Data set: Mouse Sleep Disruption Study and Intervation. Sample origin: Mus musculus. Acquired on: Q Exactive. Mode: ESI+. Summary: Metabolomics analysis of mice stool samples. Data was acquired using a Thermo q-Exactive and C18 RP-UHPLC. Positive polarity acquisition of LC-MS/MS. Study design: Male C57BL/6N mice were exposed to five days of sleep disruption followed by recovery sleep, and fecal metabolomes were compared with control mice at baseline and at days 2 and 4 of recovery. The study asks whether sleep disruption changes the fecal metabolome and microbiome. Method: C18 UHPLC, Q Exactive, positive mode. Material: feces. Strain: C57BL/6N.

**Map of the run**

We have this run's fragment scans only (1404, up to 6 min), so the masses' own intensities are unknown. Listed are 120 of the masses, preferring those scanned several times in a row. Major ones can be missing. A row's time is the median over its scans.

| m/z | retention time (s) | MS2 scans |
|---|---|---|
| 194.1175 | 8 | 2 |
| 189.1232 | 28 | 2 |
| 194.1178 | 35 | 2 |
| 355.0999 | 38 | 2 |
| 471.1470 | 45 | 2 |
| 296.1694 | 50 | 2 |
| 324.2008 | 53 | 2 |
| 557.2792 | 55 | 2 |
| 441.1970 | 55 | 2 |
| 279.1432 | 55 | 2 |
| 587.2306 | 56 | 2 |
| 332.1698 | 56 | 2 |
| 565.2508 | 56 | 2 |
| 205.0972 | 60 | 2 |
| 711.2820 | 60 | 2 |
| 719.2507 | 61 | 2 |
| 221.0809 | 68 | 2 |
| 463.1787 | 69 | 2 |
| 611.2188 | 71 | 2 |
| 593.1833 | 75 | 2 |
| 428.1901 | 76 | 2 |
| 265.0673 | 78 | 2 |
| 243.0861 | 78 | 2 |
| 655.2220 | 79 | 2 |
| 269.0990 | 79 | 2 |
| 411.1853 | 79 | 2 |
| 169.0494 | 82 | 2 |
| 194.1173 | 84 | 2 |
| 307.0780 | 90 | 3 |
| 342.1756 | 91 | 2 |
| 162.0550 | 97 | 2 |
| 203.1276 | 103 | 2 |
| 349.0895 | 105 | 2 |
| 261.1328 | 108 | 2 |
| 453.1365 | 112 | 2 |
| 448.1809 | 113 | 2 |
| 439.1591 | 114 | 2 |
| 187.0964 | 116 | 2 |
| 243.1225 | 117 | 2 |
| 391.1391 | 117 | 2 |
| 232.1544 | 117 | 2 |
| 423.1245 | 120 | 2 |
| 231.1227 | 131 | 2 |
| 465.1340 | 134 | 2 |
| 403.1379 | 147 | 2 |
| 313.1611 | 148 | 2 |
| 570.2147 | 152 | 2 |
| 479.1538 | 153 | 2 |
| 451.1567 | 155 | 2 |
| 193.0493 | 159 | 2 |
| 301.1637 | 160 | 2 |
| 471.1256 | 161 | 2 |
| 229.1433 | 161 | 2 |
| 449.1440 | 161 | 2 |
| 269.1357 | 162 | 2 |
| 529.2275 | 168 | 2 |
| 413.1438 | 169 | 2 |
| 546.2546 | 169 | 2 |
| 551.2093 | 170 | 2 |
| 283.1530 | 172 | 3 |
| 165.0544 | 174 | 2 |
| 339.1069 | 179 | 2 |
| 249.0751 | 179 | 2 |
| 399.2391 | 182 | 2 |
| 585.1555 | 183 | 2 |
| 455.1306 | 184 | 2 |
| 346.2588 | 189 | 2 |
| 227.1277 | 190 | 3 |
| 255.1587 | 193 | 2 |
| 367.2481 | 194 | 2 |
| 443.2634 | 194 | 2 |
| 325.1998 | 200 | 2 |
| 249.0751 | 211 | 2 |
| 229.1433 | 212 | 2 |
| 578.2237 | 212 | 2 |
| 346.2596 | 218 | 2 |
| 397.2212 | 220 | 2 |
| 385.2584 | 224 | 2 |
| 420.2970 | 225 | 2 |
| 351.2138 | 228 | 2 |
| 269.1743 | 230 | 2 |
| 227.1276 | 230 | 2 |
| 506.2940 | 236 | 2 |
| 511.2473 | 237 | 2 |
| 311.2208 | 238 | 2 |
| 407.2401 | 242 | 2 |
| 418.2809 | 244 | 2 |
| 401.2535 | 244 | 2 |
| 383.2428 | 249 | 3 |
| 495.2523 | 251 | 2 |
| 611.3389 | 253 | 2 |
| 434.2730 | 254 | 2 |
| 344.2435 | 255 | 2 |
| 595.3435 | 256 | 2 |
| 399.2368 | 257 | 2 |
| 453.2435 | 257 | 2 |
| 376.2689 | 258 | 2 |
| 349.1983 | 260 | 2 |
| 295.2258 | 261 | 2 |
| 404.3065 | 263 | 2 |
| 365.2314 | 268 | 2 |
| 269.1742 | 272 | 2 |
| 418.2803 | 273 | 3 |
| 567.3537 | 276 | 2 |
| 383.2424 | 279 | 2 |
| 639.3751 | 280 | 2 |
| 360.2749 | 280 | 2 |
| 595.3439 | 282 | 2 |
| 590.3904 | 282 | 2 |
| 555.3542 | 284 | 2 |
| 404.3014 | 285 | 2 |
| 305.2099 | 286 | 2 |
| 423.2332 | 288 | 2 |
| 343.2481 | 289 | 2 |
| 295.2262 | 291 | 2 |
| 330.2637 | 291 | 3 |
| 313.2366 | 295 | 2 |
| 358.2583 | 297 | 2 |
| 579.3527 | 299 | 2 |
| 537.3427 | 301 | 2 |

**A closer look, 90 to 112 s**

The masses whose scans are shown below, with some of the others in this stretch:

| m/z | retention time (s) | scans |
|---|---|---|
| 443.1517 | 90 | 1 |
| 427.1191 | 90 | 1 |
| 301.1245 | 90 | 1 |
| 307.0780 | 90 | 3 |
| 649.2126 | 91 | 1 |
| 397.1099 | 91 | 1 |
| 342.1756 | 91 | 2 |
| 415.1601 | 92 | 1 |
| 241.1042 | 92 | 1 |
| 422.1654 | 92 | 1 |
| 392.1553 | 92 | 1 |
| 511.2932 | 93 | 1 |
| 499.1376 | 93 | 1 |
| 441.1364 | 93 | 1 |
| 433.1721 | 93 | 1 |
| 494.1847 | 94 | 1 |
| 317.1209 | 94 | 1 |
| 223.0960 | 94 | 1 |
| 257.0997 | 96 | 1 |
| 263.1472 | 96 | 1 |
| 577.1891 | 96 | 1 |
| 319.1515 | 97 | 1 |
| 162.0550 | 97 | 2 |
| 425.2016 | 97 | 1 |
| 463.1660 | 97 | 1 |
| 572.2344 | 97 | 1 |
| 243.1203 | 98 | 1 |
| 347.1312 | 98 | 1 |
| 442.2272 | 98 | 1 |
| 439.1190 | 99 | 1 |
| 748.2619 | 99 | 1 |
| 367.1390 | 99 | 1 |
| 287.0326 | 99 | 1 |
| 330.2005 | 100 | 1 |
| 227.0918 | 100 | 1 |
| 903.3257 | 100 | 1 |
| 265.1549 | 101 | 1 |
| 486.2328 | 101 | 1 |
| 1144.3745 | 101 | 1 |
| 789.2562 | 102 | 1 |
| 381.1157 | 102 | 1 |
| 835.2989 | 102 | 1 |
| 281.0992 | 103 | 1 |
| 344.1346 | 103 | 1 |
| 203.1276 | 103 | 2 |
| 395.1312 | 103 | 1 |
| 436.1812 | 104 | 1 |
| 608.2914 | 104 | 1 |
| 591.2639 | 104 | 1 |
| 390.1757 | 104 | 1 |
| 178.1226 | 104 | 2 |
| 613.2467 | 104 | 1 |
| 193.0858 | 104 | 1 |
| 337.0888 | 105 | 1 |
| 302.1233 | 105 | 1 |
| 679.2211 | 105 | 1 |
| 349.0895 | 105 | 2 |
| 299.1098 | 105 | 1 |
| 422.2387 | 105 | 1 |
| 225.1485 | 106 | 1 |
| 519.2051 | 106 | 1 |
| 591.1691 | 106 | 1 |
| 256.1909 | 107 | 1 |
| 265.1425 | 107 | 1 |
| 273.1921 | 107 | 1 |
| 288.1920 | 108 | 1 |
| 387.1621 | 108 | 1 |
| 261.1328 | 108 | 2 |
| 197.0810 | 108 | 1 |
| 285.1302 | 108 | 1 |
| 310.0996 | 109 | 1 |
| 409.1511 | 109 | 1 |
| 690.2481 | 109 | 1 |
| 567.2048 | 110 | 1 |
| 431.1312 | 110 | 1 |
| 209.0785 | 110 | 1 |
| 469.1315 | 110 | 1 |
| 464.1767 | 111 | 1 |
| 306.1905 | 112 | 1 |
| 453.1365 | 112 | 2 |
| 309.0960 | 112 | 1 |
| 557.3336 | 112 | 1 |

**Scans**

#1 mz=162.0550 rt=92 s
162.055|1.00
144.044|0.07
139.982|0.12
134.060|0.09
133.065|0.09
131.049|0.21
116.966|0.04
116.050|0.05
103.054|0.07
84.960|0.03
Ion formula probably C9H8NO2+.

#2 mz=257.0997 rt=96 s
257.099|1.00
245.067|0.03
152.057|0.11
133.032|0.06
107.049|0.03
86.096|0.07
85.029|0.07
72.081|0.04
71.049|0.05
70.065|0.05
Small ions: 86.096 C5H12N+, 85.029 C4H5O2+, 72.081 C4H10N+, 71.049 C4H7O+, 70.065 C4H8N+. Possible markers: 86.096 (leucine or isoleucine immonium), 70.065 (proline immonium).

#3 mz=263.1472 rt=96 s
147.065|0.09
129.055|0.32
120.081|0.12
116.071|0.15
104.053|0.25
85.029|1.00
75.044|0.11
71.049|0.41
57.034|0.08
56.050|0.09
Small ions: 120.081 C8H10N+, 116.071 C5H10NO2+, 85.029 C4H5O2+, 75.044 C3H7O2+, 71.049 C4H7O+, 57.034 C3H5O+, 56.050 C3H6N+.

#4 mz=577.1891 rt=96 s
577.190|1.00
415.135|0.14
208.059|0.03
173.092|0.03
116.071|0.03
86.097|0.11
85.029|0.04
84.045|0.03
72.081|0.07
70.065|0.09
Mass differences fit C6H10O5 to 415.135. Small ions: 173.092 C7H13N2O3+, 116.071 C5H10NO2+, 86.097 C5H12N+, 85.029 C4H5O2+, 84.045 C4H6NO+, 72.081 C4H10N+, 70.065 C4H8N+. Possible markers: 86.097 (leucine or isoleucine immonium), 84.045 (glutamate or glutamine fragment), 70.065 (proline immonium).

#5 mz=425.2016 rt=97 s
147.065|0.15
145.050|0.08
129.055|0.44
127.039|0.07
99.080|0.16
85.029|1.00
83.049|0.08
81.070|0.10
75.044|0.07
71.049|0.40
C18H33O11+; most likely C18H32O11 as [M+H]+. No structure assigned.
Fragment ions:
- 71.049 C4H7O+
- 75.044 C3H7O2+
- 81.070 C6H9+
- 83.049 C5H7O+
- 85.029 C4H5O2+
- 99.080 C6H11O+
- 127.039 C6H7O3+
- 129.055 C6H9O3+
- 145.050 C6H9O4+
- 147.065 C6H11O4+

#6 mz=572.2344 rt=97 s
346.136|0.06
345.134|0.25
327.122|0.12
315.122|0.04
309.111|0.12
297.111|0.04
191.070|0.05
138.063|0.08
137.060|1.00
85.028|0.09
C26H38NO13+; most likely C26H34O13 as [M+NH4]+. No structure assigned.
Possible structures for C26H34O13 [M+NH4]+ (probability):
- COc1cc(C2OCC(O)(Cc3ccc(OC4OC(CO)C(O)C(O)C4O)c(OC)c3)C2(O)CO)ccc1O 0.06
- COc1cc(CC2(O)COC(c3ccc(OC4OC(CO)C(O)C(O)C4O)c(OC)c3)C2(O)CO)ccc1O 0.04
- other 0.90
Fragment ions:
- 85.028 C4H5O2+
- 137.060 C8H9O2+
- 191.070 C11H11O3+
- 297.111 C18H17O4+
- 309.111 C19H17O4+
- 315.122 C18H19O5+
- 345.134 C19H21O6+

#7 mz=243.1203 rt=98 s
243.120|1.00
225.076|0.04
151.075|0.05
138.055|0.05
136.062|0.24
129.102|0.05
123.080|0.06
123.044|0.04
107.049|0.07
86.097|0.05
Small ions: 86.097 C5H12N+. Possible markers: 86.097 (leucine or isoleucine immonium).

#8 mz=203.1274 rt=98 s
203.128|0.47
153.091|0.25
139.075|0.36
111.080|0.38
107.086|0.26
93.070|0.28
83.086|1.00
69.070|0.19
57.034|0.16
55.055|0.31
Composition C10H19O4+; not identified further.
Possible structures (probability):
- O=C(CCCCCCO)OCC(O)CO as [M+H-H2O]+ (in silico) 0.11
- 2,3-dihydroxypropyl hept-4-enoate, CCC=CCCC(=O)OCC(O)CO as [M+H]+ 0.04
- other 0.85
Fragment ions:
- 55.055 C4H7+
- 57.034 C3H5O+
- 69.070 C5H9+
- 83.086 C6H11+
- 93.070 C7H9+
- 107.086 C8H11+
- 111.080 C7H11O+ (C3H8O3 lost)
- 139.075 C8H11O2+
- 153.091 C9H13O2+
- 203.128 C10H19O4+ (precursor)

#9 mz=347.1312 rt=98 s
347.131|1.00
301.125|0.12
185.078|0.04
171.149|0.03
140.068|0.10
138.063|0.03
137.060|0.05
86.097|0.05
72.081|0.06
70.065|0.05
Mass differences fit CH2O2 to 301.125, C6H10O5 to 185.078. Small ions: 86.097 C5H12N+, 72.081 C4H10N+, 70.065 C4H8N+. Possible markers: 86.097 (leucine or isoleucine immonium), 70.065 (proline immonium).

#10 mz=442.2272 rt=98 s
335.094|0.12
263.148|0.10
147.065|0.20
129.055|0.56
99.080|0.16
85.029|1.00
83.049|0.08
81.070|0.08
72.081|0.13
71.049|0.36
Elutes with scan 5, and together they fit one molecule, C18H32O11, as [M+H]+ there and [M+NH4]+ here. So this ion is probably C18H36NO11+.
Fragment ions:
- 71.049 C4H7O+
- 81.070 C6H9+
- 83.049 C5H7O+
- 85.029 C4H5O2+
- 99.080 C6H11O+
- 129.055 C6H9O3+
- 147.065 C6H11O4+
- 263.148 C12H23O6+

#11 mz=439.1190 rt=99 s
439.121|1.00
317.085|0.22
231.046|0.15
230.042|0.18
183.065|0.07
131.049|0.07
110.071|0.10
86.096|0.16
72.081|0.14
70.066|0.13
Small ions: 86.096 C5H12N+, 72.081 C4H10N+, 70.066 C4H8N+. Possible markers: 86.096 (leucine or isoleucine immonium), 70.066 (proline immonium).

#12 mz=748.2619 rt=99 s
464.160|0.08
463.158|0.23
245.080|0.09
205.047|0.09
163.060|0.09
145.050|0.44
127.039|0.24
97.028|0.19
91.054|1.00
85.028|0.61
Small ions: 91.054 C7H7+, 85.028 C4H5O2+. Possible markers: 91.054 (benzyl or tropylium).

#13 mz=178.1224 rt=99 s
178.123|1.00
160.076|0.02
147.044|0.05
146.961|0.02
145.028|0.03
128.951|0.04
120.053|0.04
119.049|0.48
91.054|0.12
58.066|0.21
[M]+ of C11H16NO, probably trimethyl(phenacyl)azanium, C[N+](C)(C)CC(=O)c1ccccc1. A better scan would help confirm this.
Possible structures for C11H16NO [M]+ (probability):
- trimethyl(phenacyl)azanium, C[N+](C)(C)CC(=O)c1ccccc1 0.72
- other 0.28
Fragment ions:
- 58.066 C3H8N+ dimethyliminium
- 91.054 C7H7+ (C4H9NO lost)
- 119.049 C8H7O+ (C3H9N lost)
- 178.123 C11H16NO+ (precursor)

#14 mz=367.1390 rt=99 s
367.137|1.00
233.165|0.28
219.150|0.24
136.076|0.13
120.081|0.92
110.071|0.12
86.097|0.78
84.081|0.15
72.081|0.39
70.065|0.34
Small ions: 136.076 C8H10NO+, 120.081 C8H10N+, 86.097 C5H12N+, 84.081 C5H10N+, 72.081 C4H10N+, 70.065 C4H8N+. Possible markers: 120.081 (phenylalanine immonium), 86.097 (leucine or isoleucine immonium), 84.081 (lysine or pipecolate immonium).

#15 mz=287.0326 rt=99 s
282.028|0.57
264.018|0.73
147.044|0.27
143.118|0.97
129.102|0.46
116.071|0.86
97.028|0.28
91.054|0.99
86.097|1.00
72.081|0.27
Small ions: 97.028 C5H5O2+, 91.054 C7H7+, 86.097 C5H12N+, 72.081 C4H10N+. Possible markers: 91.054 (benzyl or tropylium), 86.097 (leucine or isoleucine immonium).

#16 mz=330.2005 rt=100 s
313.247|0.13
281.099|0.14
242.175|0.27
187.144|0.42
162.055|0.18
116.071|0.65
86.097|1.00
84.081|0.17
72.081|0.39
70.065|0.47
C15H28N3O5+; most likely C15H27N3O5 as [M+H]+. No structure assigned. Likely class: Carboxylic acids and derivatives.
Possible structures for C15H27N3O5 [M+H]+ (probability):
- Thr-Ile-Pro, CCC(C)C(NC(=O)C(N)C(C)O)C(=O)N1CCCC1C(=O)O 0.10
- Thr-Leu-Pro, CC(C)CC(NC(=O)C(N)C(C)O)C(=O)N1CCCC1C(=O)O 0.07
- other 0.83
Fragment ions:
- 70.065 C4H8N+
- 72.081 C4H10N+
- 84.081 C5H10N+
- 86.097 C5H12N+
- 116.071 C5H10NO2+
- 162.055 C9H8NO2+
- 187.144 C9H19N2O2+
- 242.175 C13H24NO3+ (C2H4N2O2 lost)

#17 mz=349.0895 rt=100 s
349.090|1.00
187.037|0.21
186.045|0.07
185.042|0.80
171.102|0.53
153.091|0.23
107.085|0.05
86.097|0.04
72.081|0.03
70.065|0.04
C15H18NaO8+; most likely C15H18O8 as [M+Na]+. No structure assigned. This ion alone may not settle the call.
Fragment ions:
- 107.085 C8H11+
- 153.091 C9H13O2+
- 171.102 C9H15O3+
- 185.042 C6H10NaO5+
- 187.037 C9H8NaO3+
- 349.090 C15H18NaO8+ (precursor)

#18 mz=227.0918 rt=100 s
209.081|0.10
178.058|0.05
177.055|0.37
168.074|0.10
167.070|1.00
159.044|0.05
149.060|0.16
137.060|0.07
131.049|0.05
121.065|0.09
C11H15O5+; most likely C11H14O5 as [M+H]+. No structure assigned.
Fragment ions:
- 121.065 C8H9O+
- 131.049 C9H7O+
- 137.060 C8H9O2+ (C3H6O3 lost)
- 149.060 C9H9O2+ (C2H6O3 lost)
- 159.044 C10H7O2+
- 167.070 C9H11O3+ (C2H4O2 lost)
- 177.055 C10H9O3+
- 209.081 C11H13O4+ (H2O lost)

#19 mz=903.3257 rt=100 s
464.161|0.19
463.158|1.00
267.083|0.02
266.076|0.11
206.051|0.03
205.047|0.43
Ion formula probably C42H56NaO20+.
Fragment ions:
- 205.047 C9H10NaO4+
- 266.076 C11H15NaO6+•

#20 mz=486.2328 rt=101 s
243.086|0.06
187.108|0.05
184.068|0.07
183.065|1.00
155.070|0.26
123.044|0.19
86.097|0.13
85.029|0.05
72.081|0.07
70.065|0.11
C23H36NO10+; most likely C23H32O10 as [M+NH4]+. No structure assigned.
Fragment ions:
- 85.029 C4H5O2+
- 123.044 C7H7O2+
- 155.070 C8H11O3+
- 183.065 C9H11O4+
- 243.086 C11H15O6+

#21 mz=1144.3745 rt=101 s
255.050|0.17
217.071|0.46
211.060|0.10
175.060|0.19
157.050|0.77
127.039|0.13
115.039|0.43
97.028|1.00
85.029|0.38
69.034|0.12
Small ions: 115.039 C5H7O3+, 97.028 C5H5O2+, 85.029 C4H5O2+, 69.034 C4H5O+.

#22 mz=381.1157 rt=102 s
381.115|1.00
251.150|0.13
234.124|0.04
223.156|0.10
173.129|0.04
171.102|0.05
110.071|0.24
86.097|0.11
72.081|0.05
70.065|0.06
Small ions: 86.097 C5H12N+, 72.081 C4H10N+, 70.065 C4H8N+. Possible markers: 86.097 (leucine or isoleucine immonium), 70.065 (proline immonium).

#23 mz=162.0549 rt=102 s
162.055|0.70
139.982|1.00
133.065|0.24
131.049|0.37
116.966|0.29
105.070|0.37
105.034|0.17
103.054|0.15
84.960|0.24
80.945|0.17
Ion formula probably C9H8NO2+. Much of the strong signal is not assigned to this ion.

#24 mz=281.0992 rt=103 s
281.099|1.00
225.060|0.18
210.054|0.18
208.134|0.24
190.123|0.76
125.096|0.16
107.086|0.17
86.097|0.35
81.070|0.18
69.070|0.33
Small ions: 107.086 C8H11+, 86.097 C5H12N+, 81.070 C6H9+, 69.070 C5H9+. Possible markers: 86.097 (leucine or isoleucine immonium).

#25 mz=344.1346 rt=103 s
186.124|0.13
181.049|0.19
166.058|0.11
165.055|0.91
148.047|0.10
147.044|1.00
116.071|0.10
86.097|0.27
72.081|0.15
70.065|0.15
Appears at about the same time as scan 17, and together they fit one molecule, C15H18O8, as [M+Na]+ there and [M+NH4]+ here. That would make the ion C15H22NO8+.
Fragment ions:
- 147.044 C9H7O2+
- 165.055 C9H9O3+
- 181.049 C9H9O4+

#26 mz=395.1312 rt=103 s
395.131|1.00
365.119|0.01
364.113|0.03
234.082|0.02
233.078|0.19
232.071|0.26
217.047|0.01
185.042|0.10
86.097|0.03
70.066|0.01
Level 2: Syringin | C17H24O9 | [M+Na]+ | COc1cc(C=CCO)cc(OC)c1OC1OC(CO)C(O)C(O)C1O Isomers are not excluded. Belongs to Organic oxygen compounds / Organooxygen compounds.
Fragment ions:
- 185.042 C6H10NaO5+
- 217.047 C10H10NaO4+
- 232.071 C11H13NaO4+•
- 233.078 C11H14NaO4+
- 364.113 C16H21NaO8+•
- 395.131 C17H24NaO9+ (precursor)

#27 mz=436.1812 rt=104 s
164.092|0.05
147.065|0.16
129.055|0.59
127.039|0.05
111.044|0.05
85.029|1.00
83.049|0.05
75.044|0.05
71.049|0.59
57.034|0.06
[M+NH4]+ of C18H26O11; a weak lead is CC1OC(OCC2OC(Oc3ccc(O)cc3)C(O)C(O)C2O)C(O)C(O)C1O or something close to it. Likely class: Organooxygen compounds.
Possible structures for C18H26O11 [M+NH4]+ (probability):
- CC1OC(OCC2OC(Oc3ccc(O)cc3)C(O)C(O)C2O)C(O)C(O)C1O 0.21
- other 0.79
Fragment ions:
- 57.034 C3H5O+
- 71.049 C4H7O+
- 75.044 C3H7O2+
- 83.049 C5H7O+
- 85.029 C4H5O2+
- 111.044 C6H7O2+
- 127.039 C6H7O3+
- 129.055 C6H9O3+
- 147.065 C6H11O4+
- 164.092 C6H14NO4+

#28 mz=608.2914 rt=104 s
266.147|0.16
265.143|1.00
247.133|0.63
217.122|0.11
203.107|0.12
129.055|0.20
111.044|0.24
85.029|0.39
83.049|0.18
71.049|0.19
C27H46NO14+; most likely C27H42O14 as [M+NH4]+. No structure assigned.
Fragment ions:
- 71.049 C4H7O+
- 83.049 C5H7O+
- 85.029 C4H5O2+
- 111.044 C6H7O2+
- 129.055 C6H9O3+
- 203.107 C13H15O2+
- 217.122 C14H17O2+
- 247.133 C15H19O3+
- 265.143 C15H21O4+

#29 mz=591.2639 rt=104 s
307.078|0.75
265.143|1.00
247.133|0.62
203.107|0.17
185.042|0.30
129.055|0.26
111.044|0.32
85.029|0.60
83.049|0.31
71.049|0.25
Comes out with scan 28, and the two masses fit one molecule, C27H42O14, as [M+NH4]+ there and [M+H]+ here. That would make the ion C27H43O14+.
Fragment ions:
- 71.049 C4H7O+
- 83.049 C5H7O+
- 85.029 C4H5O2+
- 111.044 C6H7O2+
- 129.055 C6H9O3+
- 203.107 C13H15O2+
- 247.133 C15H19O3+
- 265.143 C15H21O4+

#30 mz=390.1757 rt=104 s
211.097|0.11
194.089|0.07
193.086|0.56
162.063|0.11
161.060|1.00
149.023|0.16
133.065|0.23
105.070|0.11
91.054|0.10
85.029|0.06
Appears at about the same time as scan 26, and together they fit one molecule, C17H24O9, as [M+Na]+ there and [M+NH4]+ here. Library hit: Syringin; C17H24O9; [M+NH4]+; COc1cc(C=CCO)cc(OC)c1OC1OC(CO)C(O)C(O)C1O. Stereochemistry is not determined.
Fragment ions:
- 85.029 C4H5O2+
- 91.054 C7H7+
- 105.070 C8H9+
- 133.065 C9H9O+
- 161.060 C10H9O2+
- 193.086 C11H13O3+
- 211.097 C11H15O4+

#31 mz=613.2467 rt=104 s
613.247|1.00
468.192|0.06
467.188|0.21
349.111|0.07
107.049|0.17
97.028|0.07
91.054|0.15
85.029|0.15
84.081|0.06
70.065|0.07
Comes out with scan 28, and the two masses fit one molecule, C27H42O14, as [M+NH4]+ there and [M+Na]+ here. Without that clue: Mass differences fit C6H10O4 to 467.188. Small ions: 91.054 C7H7+, 85.029 C4H5O2+, 84.081 C5H10N+, 70.065 C4H8N+. Possible markers: 91.054 (benzyl or tropylium), 84.081 (lysine or pipecolate immonium), 70.065 (proline immonium).

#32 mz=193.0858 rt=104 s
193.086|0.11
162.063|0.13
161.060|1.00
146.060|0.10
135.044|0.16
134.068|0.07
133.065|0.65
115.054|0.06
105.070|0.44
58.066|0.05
Composition C11H13O3+; not identified further. Likely class: Phenols.
Fragment ions:
- 105.070 C8H9+ (C3H4O3 lost)
- 115.054 C9H7+ (C2H6O3 lost)
- 133.065 C9H9O+ (C2H4O2 lost)
- 135.044 C8H7O2+ (C3H6O lost)
- 161.060 C10H9O2+ (CH4O lost)
- 193.086 C11H13O3+ (precursor)

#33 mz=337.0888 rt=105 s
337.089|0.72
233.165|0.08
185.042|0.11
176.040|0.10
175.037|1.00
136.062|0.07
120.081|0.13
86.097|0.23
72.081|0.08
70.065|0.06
Mass differences fit C6H10O5 to 175.037. Small ions: 120.081 C8H10N+, 86.097 C5H12N+, 72.081 C4H10N+, 70.065 C4H8N+. Possible markers: 86.097 (leucine or isoleucine immonium).

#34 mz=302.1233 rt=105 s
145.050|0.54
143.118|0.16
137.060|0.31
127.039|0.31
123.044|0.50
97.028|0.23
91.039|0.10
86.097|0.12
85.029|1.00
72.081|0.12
[M+NH4]+ of C13H16O7; a weak lead is Benzoyl-beta-D-glucoside, O=C(OC1OC(CO)C(O)C(O)C1O)c1ccccc1 or something close to it. Likely class: Organooxygen compounds.
Fragment ions:
- 85.029 C4H5O2+
- 91.039 C3H7O3+
- 97.028 C5H5O2+
- 123.044 C7H7O2+
- 127.039 C6H7O3+
- 137.060 C8H9O2+
- 145.050 C6H9O4+

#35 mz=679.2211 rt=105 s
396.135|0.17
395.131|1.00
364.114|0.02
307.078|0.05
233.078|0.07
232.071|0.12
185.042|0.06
Ion formula probably C30H40NaO16+.
Fragment ions:
- 185.042 C6H10NaO5+
- 232.071 C11H13NaO4+•
- 233.078 C11H14NaO4+
- 307.078 C13H16NaO7+

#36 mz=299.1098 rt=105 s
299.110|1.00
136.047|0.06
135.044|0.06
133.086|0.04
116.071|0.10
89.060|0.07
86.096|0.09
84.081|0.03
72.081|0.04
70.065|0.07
Small ions: 133.086 C6H13O3+, 116.071 C5H10NO2+, 89.060 C4H9O2+, 86.096 C5H12N+, 84.081 C5H10N+, 72.081 C4H10N+, 70.065 C4H8N+. Possible markers: 133.086 (polyethylene glycol unit), 89.060 (polyethylene glycol unit), 86.096 (leucine or isoleucine immonium).

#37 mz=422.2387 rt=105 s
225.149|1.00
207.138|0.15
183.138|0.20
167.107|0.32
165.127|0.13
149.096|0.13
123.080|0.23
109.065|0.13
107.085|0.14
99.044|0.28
C19H36NO9+; most likely C19H32O9 as [M+NH4]+. No structure assigned.
Fragment ions:
- 99.044 C5H7O2+
- 107.085 C8H11+
- 109.065 C7H9O+
- 123.080 C8H11O+
- 149.096 C10H13O+
- 165.127 C11H17O+
- 167.107 C10H15O2+
- 183.138 C11H19O2+
- 207.138 C13H19O2+
- 225.149 C13H21O3+

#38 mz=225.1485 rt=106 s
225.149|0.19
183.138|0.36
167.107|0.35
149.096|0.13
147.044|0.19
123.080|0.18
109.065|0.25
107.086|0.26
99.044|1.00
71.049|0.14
C13H21O3+; most likely C13H20O3 as [M+H]+. No structure assigned.
Fragment ions:
- 71.049 C4H7O+
- 99.044 C5H7O2+
- 107.086 C8H11+
- 109.065 C7H9O+
- 123.080 C8H11O+
- 149.096 C10H13O+ (C3H8O2 lost)
- 167.107 C10H15O2+ (C3H6O lost)
- 183.138 C11H19O2+ (C2H2O lost)
- 225.149 C13H21O3+ (precursor)

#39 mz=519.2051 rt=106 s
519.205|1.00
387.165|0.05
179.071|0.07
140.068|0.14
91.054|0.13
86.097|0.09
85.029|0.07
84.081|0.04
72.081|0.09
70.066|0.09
Mass differences fit C5H8O4 to 387.165. Small ions: 91.054 C7H7+, 86.097 C5H12N+, 85.029 C4H5O2+, 84.081 C5H10N+, 72.081 C4H10N+, 70.066 C4H8N+. Possible markers: 91.054 (benzyl or tropylium), 86.097 (leucine or isoleucine immonium), 84.081 (lysine or pipecolate immonium).

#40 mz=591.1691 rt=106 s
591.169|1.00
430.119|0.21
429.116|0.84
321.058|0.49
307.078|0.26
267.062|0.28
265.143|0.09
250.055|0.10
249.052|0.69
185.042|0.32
Elutes with scan 34, and the two masses fit one molecule, C13H16O7, as [M+NH4]+ there and [2M+Na]+ here. Without that clue: [M+Na]+ of C26H32O14; a weak lead is O=C(OCc1ccccc1)c1c(OC2OC(CO)C(O)C(O)C2O)cccc1OC1OC(CO)C(O)C(O)C1O or something close to it.
Possible structures for C26H32O14 [M+Na]+ (probability):
- O=C(OCc1ccccc1)c1c(OC2OC(CO)C(O)C(O)C2O)cccc1OC1OC(CO)C(O)C(O)C1O 0.23
- O=C(OCc1ccccc1)c1cccc(OC2OC(CO)C(O)C(O)C2O)c1OC1OC(CO)C(O)C(O)C1O 0.11
- other 0.66
Fragment ions:
- 185.042 C6H10NaO5+
- 249.052 C14H10NaO3+
- 265.143 C15H21O4+
- 267.062 C14H12NaO4+
- 307.078 C13H16NaO7+
- 321.058 C13H14NaO8+
- 429.116 C20H22NaO9+
- 591.169 C26H32NaO14+ (precursor)

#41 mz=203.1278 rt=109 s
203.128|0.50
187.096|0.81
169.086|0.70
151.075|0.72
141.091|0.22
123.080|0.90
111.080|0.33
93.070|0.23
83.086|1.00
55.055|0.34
Composition C10H19O4+; not identified further.
Fragment ions:
- 55.055 C4H7+
- 83.086 C6H11+
- 93.070 C7H9+
- 111.080 C7H11O+ (C3H8O3 lost)
- 123.080 C8H11O+
- 141.091 C8H13O2+ (C2H6O2 lost)
- 151.075 C9H11O2+
- 169.086 C9H13O3+
- 187.096 C9H15O4+ (CH4 lost)
- 203.128 C10H19O4+ (precursor)

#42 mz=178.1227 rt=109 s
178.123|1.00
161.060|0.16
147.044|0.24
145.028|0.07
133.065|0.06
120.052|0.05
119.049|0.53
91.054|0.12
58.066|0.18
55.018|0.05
[M]+ of C11H16NO, probably trimethyl(phenacyl)azanium, C[N+](C)(C)CC(=O)c1ccccc1. A better scan would help confirm this.
Possible structures for C11H16NO [M]+ (probability):
- trimethyl(phenacyl)azanium, C[N+](C)(C)CC(=O)c1ccccc1 0.72
- other 0.28
Fragment ions:
- 55.018 C3H3O+
- 58.066 C3H8N+ dimethyliminium
- 91.054 C7H7+ (C4H9NO lost)
- 119.049 C8H7O+ (C3H9N lost)
- 133.065 C9H9O+ (C2H7N lost)
- 178.123 C11H16NO+ (precursor)

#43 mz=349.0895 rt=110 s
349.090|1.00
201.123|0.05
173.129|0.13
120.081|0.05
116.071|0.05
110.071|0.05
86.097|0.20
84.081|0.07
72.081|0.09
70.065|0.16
Small ions: 120.081 C8H10N+, 116.071 C5H10NO2+, 86.097 C5H12N+, 84.081 C5H10N+, 72.081 C4H10N+, 70.065 C4H8N+. Possible markers: 120.081 (phenylalanine immonium), 86.097 (leucine or isoleucine immonium), 84.081 (lysine or pipecolate immonium). Formula candidates: C11H18N4O7P+, score 0.10.

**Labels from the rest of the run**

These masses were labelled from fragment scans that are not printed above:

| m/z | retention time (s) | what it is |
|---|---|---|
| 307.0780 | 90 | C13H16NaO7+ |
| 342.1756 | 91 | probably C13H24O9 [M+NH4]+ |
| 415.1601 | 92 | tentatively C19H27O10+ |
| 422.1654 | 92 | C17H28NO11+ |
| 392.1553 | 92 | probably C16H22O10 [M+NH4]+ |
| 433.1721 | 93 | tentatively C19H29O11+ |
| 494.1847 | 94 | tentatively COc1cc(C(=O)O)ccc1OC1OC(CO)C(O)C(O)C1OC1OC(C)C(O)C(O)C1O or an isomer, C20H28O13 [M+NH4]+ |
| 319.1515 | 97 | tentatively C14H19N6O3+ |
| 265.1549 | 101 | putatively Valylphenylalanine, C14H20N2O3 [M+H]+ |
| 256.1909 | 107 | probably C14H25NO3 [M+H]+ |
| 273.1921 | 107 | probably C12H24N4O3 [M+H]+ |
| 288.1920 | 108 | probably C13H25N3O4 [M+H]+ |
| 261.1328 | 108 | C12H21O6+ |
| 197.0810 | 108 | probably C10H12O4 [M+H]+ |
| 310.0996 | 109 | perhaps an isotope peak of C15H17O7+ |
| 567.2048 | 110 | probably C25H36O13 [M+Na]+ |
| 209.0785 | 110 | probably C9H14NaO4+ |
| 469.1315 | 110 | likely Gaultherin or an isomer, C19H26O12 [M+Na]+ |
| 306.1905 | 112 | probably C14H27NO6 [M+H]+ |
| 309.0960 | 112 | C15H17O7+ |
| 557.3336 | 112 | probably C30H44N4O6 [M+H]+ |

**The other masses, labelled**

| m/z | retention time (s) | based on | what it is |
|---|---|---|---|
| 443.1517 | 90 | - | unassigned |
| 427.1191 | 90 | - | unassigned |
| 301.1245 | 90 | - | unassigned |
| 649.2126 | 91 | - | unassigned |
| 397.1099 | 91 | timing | probably [M+Na]+ of the molecule that gives 392.1553 (C16H22O10) |
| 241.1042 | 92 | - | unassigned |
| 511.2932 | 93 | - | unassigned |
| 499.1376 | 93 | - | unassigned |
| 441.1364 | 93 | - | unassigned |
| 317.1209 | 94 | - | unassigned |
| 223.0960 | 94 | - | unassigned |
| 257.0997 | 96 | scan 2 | unassigned |
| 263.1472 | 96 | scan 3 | unassigned |
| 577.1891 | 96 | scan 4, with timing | probably [M+Na]+ of the molecule that gives 572.2344 (C26H34O13) |
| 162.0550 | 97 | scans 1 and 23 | tentatively C9H8NO2+ |
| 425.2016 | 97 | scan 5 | probably C18H32O11 [M+H]+ |
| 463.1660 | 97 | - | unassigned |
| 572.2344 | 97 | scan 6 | probably C26H34O13 [M+NH4]+ |
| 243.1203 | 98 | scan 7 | unassigned |
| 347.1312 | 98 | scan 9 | unassigned |
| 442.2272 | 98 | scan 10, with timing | probably [M+NH4]+ of the molecule that gives 425.2016 (C18H32O11) |
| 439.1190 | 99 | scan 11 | unassigned |
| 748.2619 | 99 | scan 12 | unassigned |
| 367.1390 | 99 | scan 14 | unassigned |
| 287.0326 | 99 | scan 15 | unassigned |
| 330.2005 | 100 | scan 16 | probably C15H27N3O5 [M+H]+ |
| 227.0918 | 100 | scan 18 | probably C11H14O5 [M+H]+ |
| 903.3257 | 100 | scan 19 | tentatively C42H56NaO20+ |
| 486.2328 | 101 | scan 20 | probably C23H32O10 [M+NH4]+ |
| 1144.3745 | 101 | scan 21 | unassigned |
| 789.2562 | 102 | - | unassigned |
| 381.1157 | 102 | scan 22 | unassigned |
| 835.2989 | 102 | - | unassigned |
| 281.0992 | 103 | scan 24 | unassigned |
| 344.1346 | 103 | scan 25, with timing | probably [M+NH4]+ of the molecule that gives 349.0895 (C15H18O8) |
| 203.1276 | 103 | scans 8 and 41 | C10H19O4+ |
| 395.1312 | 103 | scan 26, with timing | probably [M+Na]+ of the molecule that gives 390.1757 (putatively Syringin or an isomer) |
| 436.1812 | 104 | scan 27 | tentatively CC1OC(OCC2OC(Oc3ccc(O)cc3)C(O)C(O)C2O)C(O)C(O)C1O or an isomer, C18H26O11 [M+NH4]+ |
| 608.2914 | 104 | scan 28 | probably C27H42O14 [M+NH4]+ |
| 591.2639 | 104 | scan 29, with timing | probably [M+H]+ of the molecule that gives 608.2914 (C27H42O14) |
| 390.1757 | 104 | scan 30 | putatively Syringin or an isomer, C17H24O9 [M+NH4]+ |
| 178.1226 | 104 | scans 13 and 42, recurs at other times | likely trimethyl(phenacyl)azanium, C11H16NO [M]+ (perhaps background, or a peak's tail) |
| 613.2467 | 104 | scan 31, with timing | probably [M+Na]+ of the molecule that gives 608.2914 (C27H42O14) |
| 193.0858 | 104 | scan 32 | C11H13O3+ |
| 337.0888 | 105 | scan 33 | unassigned |
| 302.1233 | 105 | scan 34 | tentatively Benzoyl-beta-D-glucoside or an isomer, C13H16O7 [M+NH4]+ |
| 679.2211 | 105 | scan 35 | tentatively C30H40NaO16+ |
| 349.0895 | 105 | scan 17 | probably C15H18O8 [M+Na]+ |
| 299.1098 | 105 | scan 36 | unassigned |
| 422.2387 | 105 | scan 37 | probably C19H32O9 [M+NH4]+ |
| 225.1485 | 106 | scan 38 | probably C13H20O3 [M+H]+ |
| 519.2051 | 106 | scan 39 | unassigned |
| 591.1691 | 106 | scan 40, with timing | tentatively O=C(OCc1ccccc1)c1c(OC2OC(CO)C(O)C(O)C2O)cccc1OC1OC(CO)C(O)C(O)C1O or an isomer, C26H32O14 [M+Na]+, though it may just be [2M+Na]+ of the molecule that gives 302.1233 (tentatively Benzoyl-beta-D-glucoside or an isomer) |
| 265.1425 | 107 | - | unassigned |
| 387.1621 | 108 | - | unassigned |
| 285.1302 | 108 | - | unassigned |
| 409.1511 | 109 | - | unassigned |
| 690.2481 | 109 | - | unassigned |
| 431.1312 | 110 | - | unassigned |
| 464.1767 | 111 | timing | probably [M+NH4]+ of the molecule that gives 469.1315 (likely Gaultherin or an isomer) |
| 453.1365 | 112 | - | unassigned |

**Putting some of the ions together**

- At 92 s, 2 masses probably come from one molecule, C16H22O10: 392.1553 [M+NH4]+ and 397.1099 [M+Na]+.
- At 97 s, 2 masses probably come from one molecule, C18H32O11: 425.2016 [M+H]+ and 442.2272 [M+NH4]+.
- At 97 s, 2 masses probably come from one molecule, C26H34O13: 572.2344 [M+NH4]+ and 577.1891 [M+Na]+.
- At 104 s, 3 masses probably come from one molecule, C27H42O14: 608.2914 [M+NH4]+, 591.2639 [M+H]+ and 613.2467 [M+Na]+.
- At 104 s, 2 masses probably come from one molecule, putatively Syringin or an isomer (C17H24O9): 390.1757 [M+NH4]+ and 395.1312 [M+Na]+.
- At 105 s, 2 masses probably come from one molecule, C15H18O8: 349.0895 [M+Na]+ and 344.1346 [M+NH4]+.
- At 110 s, 2 masses probably come from one molecule, likely Gaultherin or an isomer (C19H26O12): 469.1315 [M+Na]+ and 464.1767 [M+NH4]+.